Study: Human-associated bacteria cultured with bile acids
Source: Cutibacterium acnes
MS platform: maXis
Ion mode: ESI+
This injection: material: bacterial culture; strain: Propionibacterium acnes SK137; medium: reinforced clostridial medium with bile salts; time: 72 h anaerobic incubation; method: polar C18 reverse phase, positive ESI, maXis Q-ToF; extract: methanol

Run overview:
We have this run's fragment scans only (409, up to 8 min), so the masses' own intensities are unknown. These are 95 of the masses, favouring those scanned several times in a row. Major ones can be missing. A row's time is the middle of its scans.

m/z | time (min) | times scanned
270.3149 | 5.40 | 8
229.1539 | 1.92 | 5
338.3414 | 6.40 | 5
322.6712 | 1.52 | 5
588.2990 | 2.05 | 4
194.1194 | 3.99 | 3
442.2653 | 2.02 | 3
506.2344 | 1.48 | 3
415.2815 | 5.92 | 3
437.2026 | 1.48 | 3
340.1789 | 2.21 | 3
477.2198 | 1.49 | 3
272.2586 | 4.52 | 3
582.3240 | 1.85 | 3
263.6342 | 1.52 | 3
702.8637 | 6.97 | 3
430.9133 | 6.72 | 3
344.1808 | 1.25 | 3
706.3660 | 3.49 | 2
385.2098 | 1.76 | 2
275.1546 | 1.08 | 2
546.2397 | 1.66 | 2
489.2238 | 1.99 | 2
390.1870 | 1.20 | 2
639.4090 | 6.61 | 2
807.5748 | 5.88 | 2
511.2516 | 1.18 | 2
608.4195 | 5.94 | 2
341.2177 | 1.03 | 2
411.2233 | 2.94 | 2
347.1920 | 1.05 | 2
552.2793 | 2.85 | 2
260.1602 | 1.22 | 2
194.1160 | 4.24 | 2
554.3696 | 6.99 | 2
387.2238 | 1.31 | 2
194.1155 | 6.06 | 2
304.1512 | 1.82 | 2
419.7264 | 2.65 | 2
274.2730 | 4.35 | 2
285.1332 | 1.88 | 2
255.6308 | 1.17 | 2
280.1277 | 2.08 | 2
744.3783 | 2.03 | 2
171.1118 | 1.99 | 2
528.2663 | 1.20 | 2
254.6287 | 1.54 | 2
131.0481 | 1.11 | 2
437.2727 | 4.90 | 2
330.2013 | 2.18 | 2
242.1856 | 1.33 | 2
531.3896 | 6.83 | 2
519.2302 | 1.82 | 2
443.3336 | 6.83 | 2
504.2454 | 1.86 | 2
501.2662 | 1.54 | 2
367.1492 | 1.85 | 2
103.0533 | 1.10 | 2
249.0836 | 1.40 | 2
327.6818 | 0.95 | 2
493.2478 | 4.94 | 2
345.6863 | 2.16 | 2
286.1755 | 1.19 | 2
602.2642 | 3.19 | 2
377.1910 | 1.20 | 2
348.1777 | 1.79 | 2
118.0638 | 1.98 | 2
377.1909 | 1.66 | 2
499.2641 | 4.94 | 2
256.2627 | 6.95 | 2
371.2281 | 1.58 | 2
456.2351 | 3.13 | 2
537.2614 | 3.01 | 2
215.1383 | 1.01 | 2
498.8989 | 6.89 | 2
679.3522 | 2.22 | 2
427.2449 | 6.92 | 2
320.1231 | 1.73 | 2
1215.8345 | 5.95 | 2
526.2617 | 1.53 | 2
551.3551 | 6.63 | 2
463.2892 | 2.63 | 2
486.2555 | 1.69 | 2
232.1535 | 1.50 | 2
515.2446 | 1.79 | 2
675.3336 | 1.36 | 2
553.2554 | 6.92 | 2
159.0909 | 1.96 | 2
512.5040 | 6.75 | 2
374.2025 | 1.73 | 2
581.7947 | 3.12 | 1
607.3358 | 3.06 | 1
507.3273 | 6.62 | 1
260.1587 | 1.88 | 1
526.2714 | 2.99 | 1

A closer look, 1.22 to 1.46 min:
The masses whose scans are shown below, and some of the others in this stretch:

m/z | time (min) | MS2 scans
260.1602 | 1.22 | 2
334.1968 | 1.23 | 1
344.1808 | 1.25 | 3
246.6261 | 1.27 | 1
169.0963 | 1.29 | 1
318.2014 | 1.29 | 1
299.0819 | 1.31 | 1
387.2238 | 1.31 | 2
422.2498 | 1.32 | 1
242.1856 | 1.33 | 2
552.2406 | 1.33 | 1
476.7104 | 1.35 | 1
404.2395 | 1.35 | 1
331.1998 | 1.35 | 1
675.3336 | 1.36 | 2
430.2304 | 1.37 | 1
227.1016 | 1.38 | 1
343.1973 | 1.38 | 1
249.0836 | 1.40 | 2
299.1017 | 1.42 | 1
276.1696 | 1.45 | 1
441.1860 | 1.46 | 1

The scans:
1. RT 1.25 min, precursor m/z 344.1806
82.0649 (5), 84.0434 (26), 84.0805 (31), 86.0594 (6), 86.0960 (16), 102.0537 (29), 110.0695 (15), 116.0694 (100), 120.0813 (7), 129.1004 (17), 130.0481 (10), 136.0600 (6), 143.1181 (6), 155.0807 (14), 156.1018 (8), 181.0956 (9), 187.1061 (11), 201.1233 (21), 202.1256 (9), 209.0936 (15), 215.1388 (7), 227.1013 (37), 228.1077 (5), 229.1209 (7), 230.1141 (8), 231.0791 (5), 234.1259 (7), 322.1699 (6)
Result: Ion formula C15H26N3O6+; adduct and structure open. This scan alone may not settle the call.

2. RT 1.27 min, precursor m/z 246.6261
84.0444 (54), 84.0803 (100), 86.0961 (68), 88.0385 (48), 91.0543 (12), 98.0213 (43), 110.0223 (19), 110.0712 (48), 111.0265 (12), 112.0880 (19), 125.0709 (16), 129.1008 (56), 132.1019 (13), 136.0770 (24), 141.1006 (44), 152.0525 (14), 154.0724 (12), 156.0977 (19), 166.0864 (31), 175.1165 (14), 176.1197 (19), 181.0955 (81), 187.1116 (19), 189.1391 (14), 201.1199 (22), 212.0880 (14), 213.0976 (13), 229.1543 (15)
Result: Formula: undetermined. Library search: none.

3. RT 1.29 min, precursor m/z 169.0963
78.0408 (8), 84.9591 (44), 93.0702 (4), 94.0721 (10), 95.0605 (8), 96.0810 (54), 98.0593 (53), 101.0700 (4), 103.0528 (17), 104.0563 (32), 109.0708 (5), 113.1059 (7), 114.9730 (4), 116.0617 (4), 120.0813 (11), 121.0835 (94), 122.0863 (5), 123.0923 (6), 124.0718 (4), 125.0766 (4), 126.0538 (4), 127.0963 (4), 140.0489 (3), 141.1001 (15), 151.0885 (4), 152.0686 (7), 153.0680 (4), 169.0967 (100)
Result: Ion formula C8H13N2O2+; adduct and structure open. This scan alone may not settle the call.

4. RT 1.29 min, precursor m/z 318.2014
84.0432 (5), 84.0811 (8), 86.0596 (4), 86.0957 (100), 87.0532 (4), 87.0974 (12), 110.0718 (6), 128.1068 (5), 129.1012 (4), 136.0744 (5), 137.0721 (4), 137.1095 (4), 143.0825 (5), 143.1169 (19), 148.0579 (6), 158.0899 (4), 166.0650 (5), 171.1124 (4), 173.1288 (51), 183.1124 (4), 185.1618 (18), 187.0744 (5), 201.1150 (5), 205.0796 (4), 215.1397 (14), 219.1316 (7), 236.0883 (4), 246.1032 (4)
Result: C14H28N3O5+; most likely C14H27N3O5 as [M+H]+. No structure assigned. Estimated probability 0.85.
Structure candidates for C14H27N3O5 [M+H]+, most likely first: Val-Leu-Ser, CC(C)CC(NC(=O)C(N)C(C)C)C(=O)NC(CO)C(=O)O 7% | Leu-Ser-Val, CC(C)CC(N)C(=O)NC(CO)C(=O)NC(C(=O)O)C(C)C 4% | Ser-Leu-Val, CC(C)CC(NC(=O)C(N)CO)C(=O)NC(C(=O)O)C(C)C 4% | Val-Ile-Ser, CCC(C)C(NC(=O)C(N)C(C)C)C(=O)NC(CO)C(=O)O 3% | something else 82%
Peaks: 84.0811: C5H10N+ | 86.0596: C4H8NO+ | 86.0957: C5H12N+ | 110.0718: C5H8N3+ | 128.1068: C7H14NO+ | 143.1169: C7H15N2O+ | 166.0650: C12H8N+ | 171.1124: C8H15N2O2+ | 173.1288: C8H17N2O2+ | 215.1397: C10H19N2O3+

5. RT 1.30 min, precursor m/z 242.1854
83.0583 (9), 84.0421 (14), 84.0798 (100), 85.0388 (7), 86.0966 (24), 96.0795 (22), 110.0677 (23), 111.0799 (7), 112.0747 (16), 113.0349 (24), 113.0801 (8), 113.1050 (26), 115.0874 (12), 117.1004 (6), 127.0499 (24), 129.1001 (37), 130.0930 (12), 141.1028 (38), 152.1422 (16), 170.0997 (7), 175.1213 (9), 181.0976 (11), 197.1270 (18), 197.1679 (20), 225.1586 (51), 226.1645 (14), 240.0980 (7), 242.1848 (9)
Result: Ion formula C12H24N3O2+; adduct and structure open. This scan alone may not settle the call. Estimated probability 0.92.
Structure candidates, most likely first: H-Lys-Leu-OH, CC(C)CC(NC(=O)C(N)CCCCN)C(=O)O as [M+H-H2O]+ 12% | 3-(4-aminobutyl)-6-(2-methylpropyl)piperazine-2,5-dione, CC(C)CC1NC(=O)C(CCCCN)NC1=O as [M+H]+ 4% | Lysyl-Isoleucine, CCC(C)C(NC(=O)C(N)CCCCN)C(=O)O as [M+H-H2O]+ 3% | something else 81%
Peaks: 84.0798: C5H10N+ | 85.0388: C3H5N2O+ | 86.0966: C5H12N+ | 111.0799: C7H11O+ | 113.0349: C4H5N2O2+ | 115.0874: C5H11N2O+ | 127.0499: C5H7N2O2+ | 141.1028: C7H13N2O+ | 225.1586: C12H21N2O2+ (NH3 lost) | 242.1848: C12H24N3O2+ (precursor)

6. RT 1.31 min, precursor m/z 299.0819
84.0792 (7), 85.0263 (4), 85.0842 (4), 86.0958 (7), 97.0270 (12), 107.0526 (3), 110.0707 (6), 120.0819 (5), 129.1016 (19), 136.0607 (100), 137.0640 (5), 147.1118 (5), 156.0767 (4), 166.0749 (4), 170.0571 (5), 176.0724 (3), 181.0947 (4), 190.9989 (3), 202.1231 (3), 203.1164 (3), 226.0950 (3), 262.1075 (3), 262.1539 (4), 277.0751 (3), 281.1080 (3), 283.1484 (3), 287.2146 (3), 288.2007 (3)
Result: Fragments with one fitting formula: 110.0707 C5H8N3+, 86.0958 C5H12N+. Formula: undetermined. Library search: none.

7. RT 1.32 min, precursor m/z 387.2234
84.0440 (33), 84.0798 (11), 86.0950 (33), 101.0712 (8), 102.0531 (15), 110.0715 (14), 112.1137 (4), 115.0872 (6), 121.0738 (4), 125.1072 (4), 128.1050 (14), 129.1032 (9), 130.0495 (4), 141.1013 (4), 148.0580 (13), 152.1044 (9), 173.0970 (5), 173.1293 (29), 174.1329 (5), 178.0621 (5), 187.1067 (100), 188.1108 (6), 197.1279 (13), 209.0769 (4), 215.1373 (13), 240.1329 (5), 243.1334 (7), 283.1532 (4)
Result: Ion formula probably C17H31N4O6+. Estimated probability 0.67.
Peaks: 84.0440: C4H6NO+ | 84.0798: C5H10N+ | 101.0712: C4H9N2O+ | 110.0715: C5H8N3+ | 115.0872: C5H11N2O+ | 129.1032: C6H13N2O+ | 130.0495: C5H8NO3+ | 141.1013: C7H13N2O+ | 173.0970: C12H13O+ | 173.1293: C8H17N2O2+ | 187.1067: C8H15N2O3+ | 197.1279: C10H17N2O2+ | 209.0769: C6H13N2O6+ | 240.1329: C11H18N3O3+ | 243.1334: C11H19N2O4+ | 283.1532: C15H23O5+

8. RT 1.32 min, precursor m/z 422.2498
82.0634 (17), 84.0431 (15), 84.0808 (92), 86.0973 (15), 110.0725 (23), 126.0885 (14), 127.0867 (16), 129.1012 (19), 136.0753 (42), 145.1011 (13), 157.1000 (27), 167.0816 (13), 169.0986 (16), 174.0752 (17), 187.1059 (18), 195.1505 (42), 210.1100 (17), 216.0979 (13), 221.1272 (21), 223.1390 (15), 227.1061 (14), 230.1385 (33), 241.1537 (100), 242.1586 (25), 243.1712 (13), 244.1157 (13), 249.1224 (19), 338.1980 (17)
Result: C18H36N3O8+; most likely C18H35N3O8 as [M+H]+. No structure assigned. Estimated probability 0.75. Class: Carboxylic acids and derivatives. This scan alone may not settle the call.
Peaks: 84.0808: C5H10N+ | 86.0973: C5H12N+ | 127.0867: C6H11N2O+ | 136.0753: C8H10NO+ | 145.1011: C11H13+ | 167.0816: C8H11N2O2+ | 174.0752: C7H12NO4+ | 216.0979: C8H14N3O4+ | 221.1272: C12H17N2O2+ | 227.1061: C15H15O2+ | 230.1385: C11H20NO4+ | 241.1537: C12H21N2O3+ | 243.1712: C12H23N2O3+

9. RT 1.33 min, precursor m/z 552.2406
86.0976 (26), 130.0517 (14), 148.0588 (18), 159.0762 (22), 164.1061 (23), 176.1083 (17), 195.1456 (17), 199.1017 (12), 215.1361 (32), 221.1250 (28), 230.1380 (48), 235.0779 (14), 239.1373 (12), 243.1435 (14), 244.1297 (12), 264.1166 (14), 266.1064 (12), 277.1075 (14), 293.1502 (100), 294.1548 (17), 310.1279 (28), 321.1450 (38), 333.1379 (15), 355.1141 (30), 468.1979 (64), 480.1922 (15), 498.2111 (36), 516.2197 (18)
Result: C22H38N3O13+; most likely C22H37N3O13 as [M+H]+. No structure assigned. This scan alone may not settle the call. Estimated probability 0.71.
Peaks: 130.0517: C8H6N2+• | 159.0762: C6H11N2O3+ | 164.1061: C10H14NO+ | 230.1380: C11H20NO4+ | 244.1297: C10H18N3O4+ | 266.1064: C16H14N2O2+• | 277.1075: C15H17O5+ | 293.1502: C15H21N2O4+ | 310.1279: C15H20NO6+ | 468.1979: C21H30N3O9+ | 480.1922: C19H32N2O12+• | 498.2111: C22H32N3O10+ (3 H2O lost) | 516.2197: C22H34N3O11+ (2 H2O lost)

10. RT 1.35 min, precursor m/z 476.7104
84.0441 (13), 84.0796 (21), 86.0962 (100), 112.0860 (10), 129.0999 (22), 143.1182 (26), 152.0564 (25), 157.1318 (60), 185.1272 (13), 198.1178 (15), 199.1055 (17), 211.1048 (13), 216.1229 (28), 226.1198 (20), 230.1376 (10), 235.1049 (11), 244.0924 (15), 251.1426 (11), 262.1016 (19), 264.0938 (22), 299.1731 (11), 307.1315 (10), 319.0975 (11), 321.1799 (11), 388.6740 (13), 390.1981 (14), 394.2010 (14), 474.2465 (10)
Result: Fragments with one fitting formula: 143.1182 C7H15N2O+, 112.0860 C5H10N3+, 86.0962 C5H12N+, 84.0441 C4H6NO+. Formula: undetermined. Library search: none.

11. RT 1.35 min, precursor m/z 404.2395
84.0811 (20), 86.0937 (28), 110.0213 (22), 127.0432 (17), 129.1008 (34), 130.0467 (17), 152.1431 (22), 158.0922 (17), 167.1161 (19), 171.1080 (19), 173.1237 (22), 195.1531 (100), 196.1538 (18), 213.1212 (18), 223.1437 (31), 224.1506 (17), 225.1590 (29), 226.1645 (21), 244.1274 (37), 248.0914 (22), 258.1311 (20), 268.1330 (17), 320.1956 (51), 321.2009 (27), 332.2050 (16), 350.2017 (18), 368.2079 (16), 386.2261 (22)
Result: Ion formula C18H34N3O7+; adduct and structure open. This scan alone may not settle the call.

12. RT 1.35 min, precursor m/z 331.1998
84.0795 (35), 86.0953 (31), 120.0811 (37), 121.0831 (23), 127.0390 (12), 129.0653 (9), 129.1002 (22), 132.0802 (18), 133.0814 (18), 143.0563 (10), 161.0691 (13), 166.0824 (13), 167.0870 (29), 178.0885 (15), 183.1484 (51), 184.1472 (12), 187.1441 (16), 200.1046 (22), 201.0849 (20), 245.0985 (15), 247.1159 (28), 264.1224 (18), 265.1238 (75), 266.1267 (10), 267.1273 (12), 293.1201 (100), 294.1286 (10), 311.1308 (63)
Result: Ion formula probably C14H27N4O5+. This scan alone may not settle the call.

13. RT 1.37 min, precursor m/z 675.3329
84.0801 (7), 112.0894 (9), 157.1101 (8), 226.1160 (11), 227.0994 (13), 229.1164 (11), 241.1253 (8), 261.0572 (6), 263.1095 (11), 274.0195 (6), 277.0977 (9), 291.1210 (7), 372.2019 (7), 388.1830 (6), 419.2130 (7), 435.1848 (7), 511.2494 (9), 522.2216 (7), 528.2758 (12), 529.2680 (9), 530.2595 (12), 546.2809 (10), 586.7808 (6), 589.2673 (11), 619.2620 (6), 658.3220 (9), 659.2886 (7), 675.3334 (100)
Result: Ion formula probably C27H47N8O12+. This scan alone may not settle the call. Estimated probability 0.67.
Structure candidates for C27H46N8O12 [M+H]+, most likely first: CC(C)CC(NC(=O)C(CCC(=O)O)NC(=O)C(N)CCCN=C(N)N)C(=O)NC(CCC(=O)O)C(=O)NC(CCC(=O)O)C(=O)O 10% | CCC(C)C(NC(=O)C(CCC(=O)O)NC(=O)C(N)CCCNC(=N)N)C(=O)NC(CCC(=O)O)C(=O)NC(CCC(=O)O)C(=O)O (in silico) 3% | something else 87%
Peaks: 84.0801: C5H10N+ | 263.1095: C7H15N6O5+ | 589.2673: C23H39N7O11+• | 675.3334: C27H47N8O12+ (precursor)

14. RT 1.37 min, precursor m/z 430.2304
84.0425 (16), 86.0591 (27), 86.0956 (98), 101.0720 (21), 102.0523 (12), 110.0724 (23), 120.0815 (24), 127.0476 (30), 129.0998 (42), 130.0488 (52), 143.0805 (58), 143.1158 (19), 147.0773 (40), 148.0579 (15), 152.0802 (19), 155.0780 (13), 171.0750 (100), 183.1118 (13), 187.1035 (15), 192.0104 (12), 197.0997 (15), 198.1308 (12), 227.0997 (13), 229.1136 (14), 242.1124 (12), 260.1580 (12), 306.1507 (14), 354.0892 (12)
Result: C18H32N5O7+; most likely C18H31N5O7 as [M+H]+. No structure assigned. This scan alone may not settle the call. Estimated probability 0.92.
Peaks: 86.0956: C5H12N+ | 120.0815: C8H10N+ | 147.0773: C5H11N2O3+ | 171.0750: C5H9N5O2+• | 183.1118: C9H15N2O2+ | 229.1136: C5H17N4O6+ | 242.1124: C10H16N3O4+

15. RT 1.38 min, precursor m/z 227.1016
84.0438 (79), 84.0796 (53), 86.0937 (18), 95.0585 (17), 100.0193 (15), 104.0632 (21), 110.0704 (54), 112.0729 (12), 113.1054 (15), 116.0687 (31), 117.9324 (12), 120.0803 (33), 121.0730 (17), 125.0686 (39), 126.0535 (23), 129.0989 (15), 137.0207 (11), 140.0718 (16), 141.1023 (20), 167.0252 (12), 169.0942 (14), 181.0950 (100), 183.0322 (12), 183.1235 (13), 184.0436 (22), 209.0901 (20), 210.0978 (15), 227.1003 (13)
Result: Ion formula C10H15N2O4+; adduct and structure open. This scan alone may not settle the call.

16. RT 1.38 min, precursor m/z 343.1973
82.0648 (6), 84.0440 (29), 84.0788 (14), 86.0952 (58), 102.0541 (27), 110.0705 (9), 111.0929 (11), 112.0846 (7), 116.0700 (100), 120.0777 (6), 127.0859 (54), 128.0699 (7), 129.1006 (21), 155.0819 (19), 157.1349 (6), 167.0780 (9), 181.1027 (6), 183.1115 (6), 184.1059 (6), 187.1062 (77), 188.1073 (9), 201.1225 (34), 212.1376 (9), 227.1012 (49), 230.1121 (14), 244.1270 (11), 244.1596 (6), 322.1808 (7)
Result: C15H27N4O5+; most likely C15H26N4O5 as [M+H]+. No structure assigned. Estimated probability 0.73.
Peaks: 82.0648: C5H8N+ | 84.0440: C4H6NO+ | 102.0541: C4H8NO2+ | 110.0705: C5H8N3+ | 116.0700: C5H10NO2+ | 120.0777: C3H10N3O2+ | 127.0859: C6H11N2O+ | 128.0699: C6H10NO2+ | 155.0819: C7H11N2O2+ | 201.1225: C9H17N2O3+ | 227.1012: C10H15N2O4+

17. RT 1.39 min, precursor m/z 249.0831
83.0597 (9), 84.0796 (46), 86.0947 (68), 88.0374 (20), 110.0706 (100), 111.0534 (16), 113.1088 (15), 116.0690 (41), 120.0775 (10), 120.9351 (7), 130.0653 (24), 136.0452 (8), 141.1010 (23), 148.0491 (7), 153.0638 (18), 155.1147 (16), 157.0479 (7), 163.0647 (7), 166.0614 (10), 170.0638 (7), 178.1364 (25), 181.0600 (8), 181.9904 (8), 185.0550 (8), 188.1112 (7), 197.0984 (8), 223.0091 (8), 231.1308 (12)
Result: Ion formula probably C10H14N2NaO4+. This scan alone may not settle the call.

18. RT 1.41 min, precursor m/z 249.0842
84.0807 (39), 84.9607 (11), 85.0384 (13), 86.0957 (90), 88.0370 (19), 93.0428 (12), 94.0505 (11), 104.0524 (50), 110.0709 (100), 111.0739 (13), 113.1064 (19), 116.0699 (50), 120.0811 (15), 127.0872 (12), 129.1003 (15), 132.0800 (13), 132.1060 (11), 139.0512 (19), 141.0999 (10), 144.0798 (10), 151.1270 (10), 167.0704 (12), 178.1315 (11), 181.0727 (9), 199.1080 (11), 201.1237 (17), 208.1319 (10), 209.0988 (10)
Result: Ion formula probably C10H14N2NaO4+. Estimated probability 0.65.
Structure candidates for C10H14N2O4 [M+Na]+, most likely first: Carbidopa, CC(Cc1ccc(O)c(O)c1)(NN)C(=O)O 22% | something else 78%
Peaks: 84.0807: C5H10N+ | 86.0957: C5H12N+ | 93.0428: C3H6N2Na+ | 94.0505: C2H8NO3+ | 113.1064: C6H13N2+ | 116.0699: C5H10NO2+ | 120.0811: C8H10N+ | 127.0872: C6H11N2O+ | 132.0800: C9H10N+ | 167.0704: C9H11O3+ (CH3N2NaO lost)

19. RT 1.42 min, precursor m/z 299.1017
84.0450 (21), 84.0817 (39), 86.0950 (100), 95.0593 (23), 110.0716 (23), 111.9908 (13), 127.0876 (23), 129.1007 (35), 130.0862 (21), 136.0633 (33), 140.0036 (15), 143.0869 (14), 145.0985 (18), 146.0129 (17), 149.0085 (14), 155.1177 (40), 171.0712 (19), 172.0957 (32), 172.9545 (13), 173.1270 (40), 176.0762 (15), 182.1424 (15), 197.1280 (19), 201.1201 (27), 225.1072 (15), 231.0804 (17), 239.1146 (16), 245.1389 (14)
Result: Fragments with one fitting formula: 84.0817 C5H10N+, 84.0450 C4H6NO+. Formula: undetermined. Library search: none.

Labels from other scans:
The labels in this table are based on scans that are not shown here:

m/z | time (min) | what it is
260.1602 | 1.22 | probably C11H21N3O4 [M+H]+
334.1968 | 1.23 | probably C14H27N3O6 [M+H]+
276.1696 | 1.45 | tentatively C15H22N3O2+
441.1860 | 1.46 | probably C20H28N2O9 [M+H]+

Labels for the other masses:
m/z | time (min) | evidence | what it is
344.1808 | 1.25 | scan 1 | probably C15H26N3O6+
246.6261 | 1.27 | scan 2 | unknown
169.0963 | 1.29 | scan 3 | probably C8H13N2O2+
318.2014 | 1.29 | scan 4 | probably C14H27N3O5 [M+H]+
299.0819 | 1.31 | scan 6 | unknown
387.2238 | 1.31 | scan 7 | tentatively C17H31N4O6+
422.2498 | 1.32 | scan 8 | probably C18H35N3O8 [M+H]+
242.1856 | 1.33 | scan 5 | probably C12H24N3O2+
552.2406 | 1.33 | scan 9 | probably C22H37N3O13 [M+H]+
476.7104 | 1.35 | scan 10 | unknown
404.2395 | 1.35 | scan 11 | probably C18H34N3O7+
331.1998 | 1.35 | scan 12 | tentatively C14H27N4O5+
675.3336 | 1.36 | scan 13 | tentatively C27H47N8O12+
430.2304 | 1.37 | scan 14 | probably C18H31N5O7 [M+H]+
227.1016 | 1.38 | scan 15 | probably C10H15N2O4+
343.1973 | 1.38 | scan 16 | probably C15H26N4O5 [M+H]+
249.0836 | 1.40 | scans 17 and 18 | tentatively C10H14N2NaO4+
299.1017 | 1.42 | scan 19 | unknown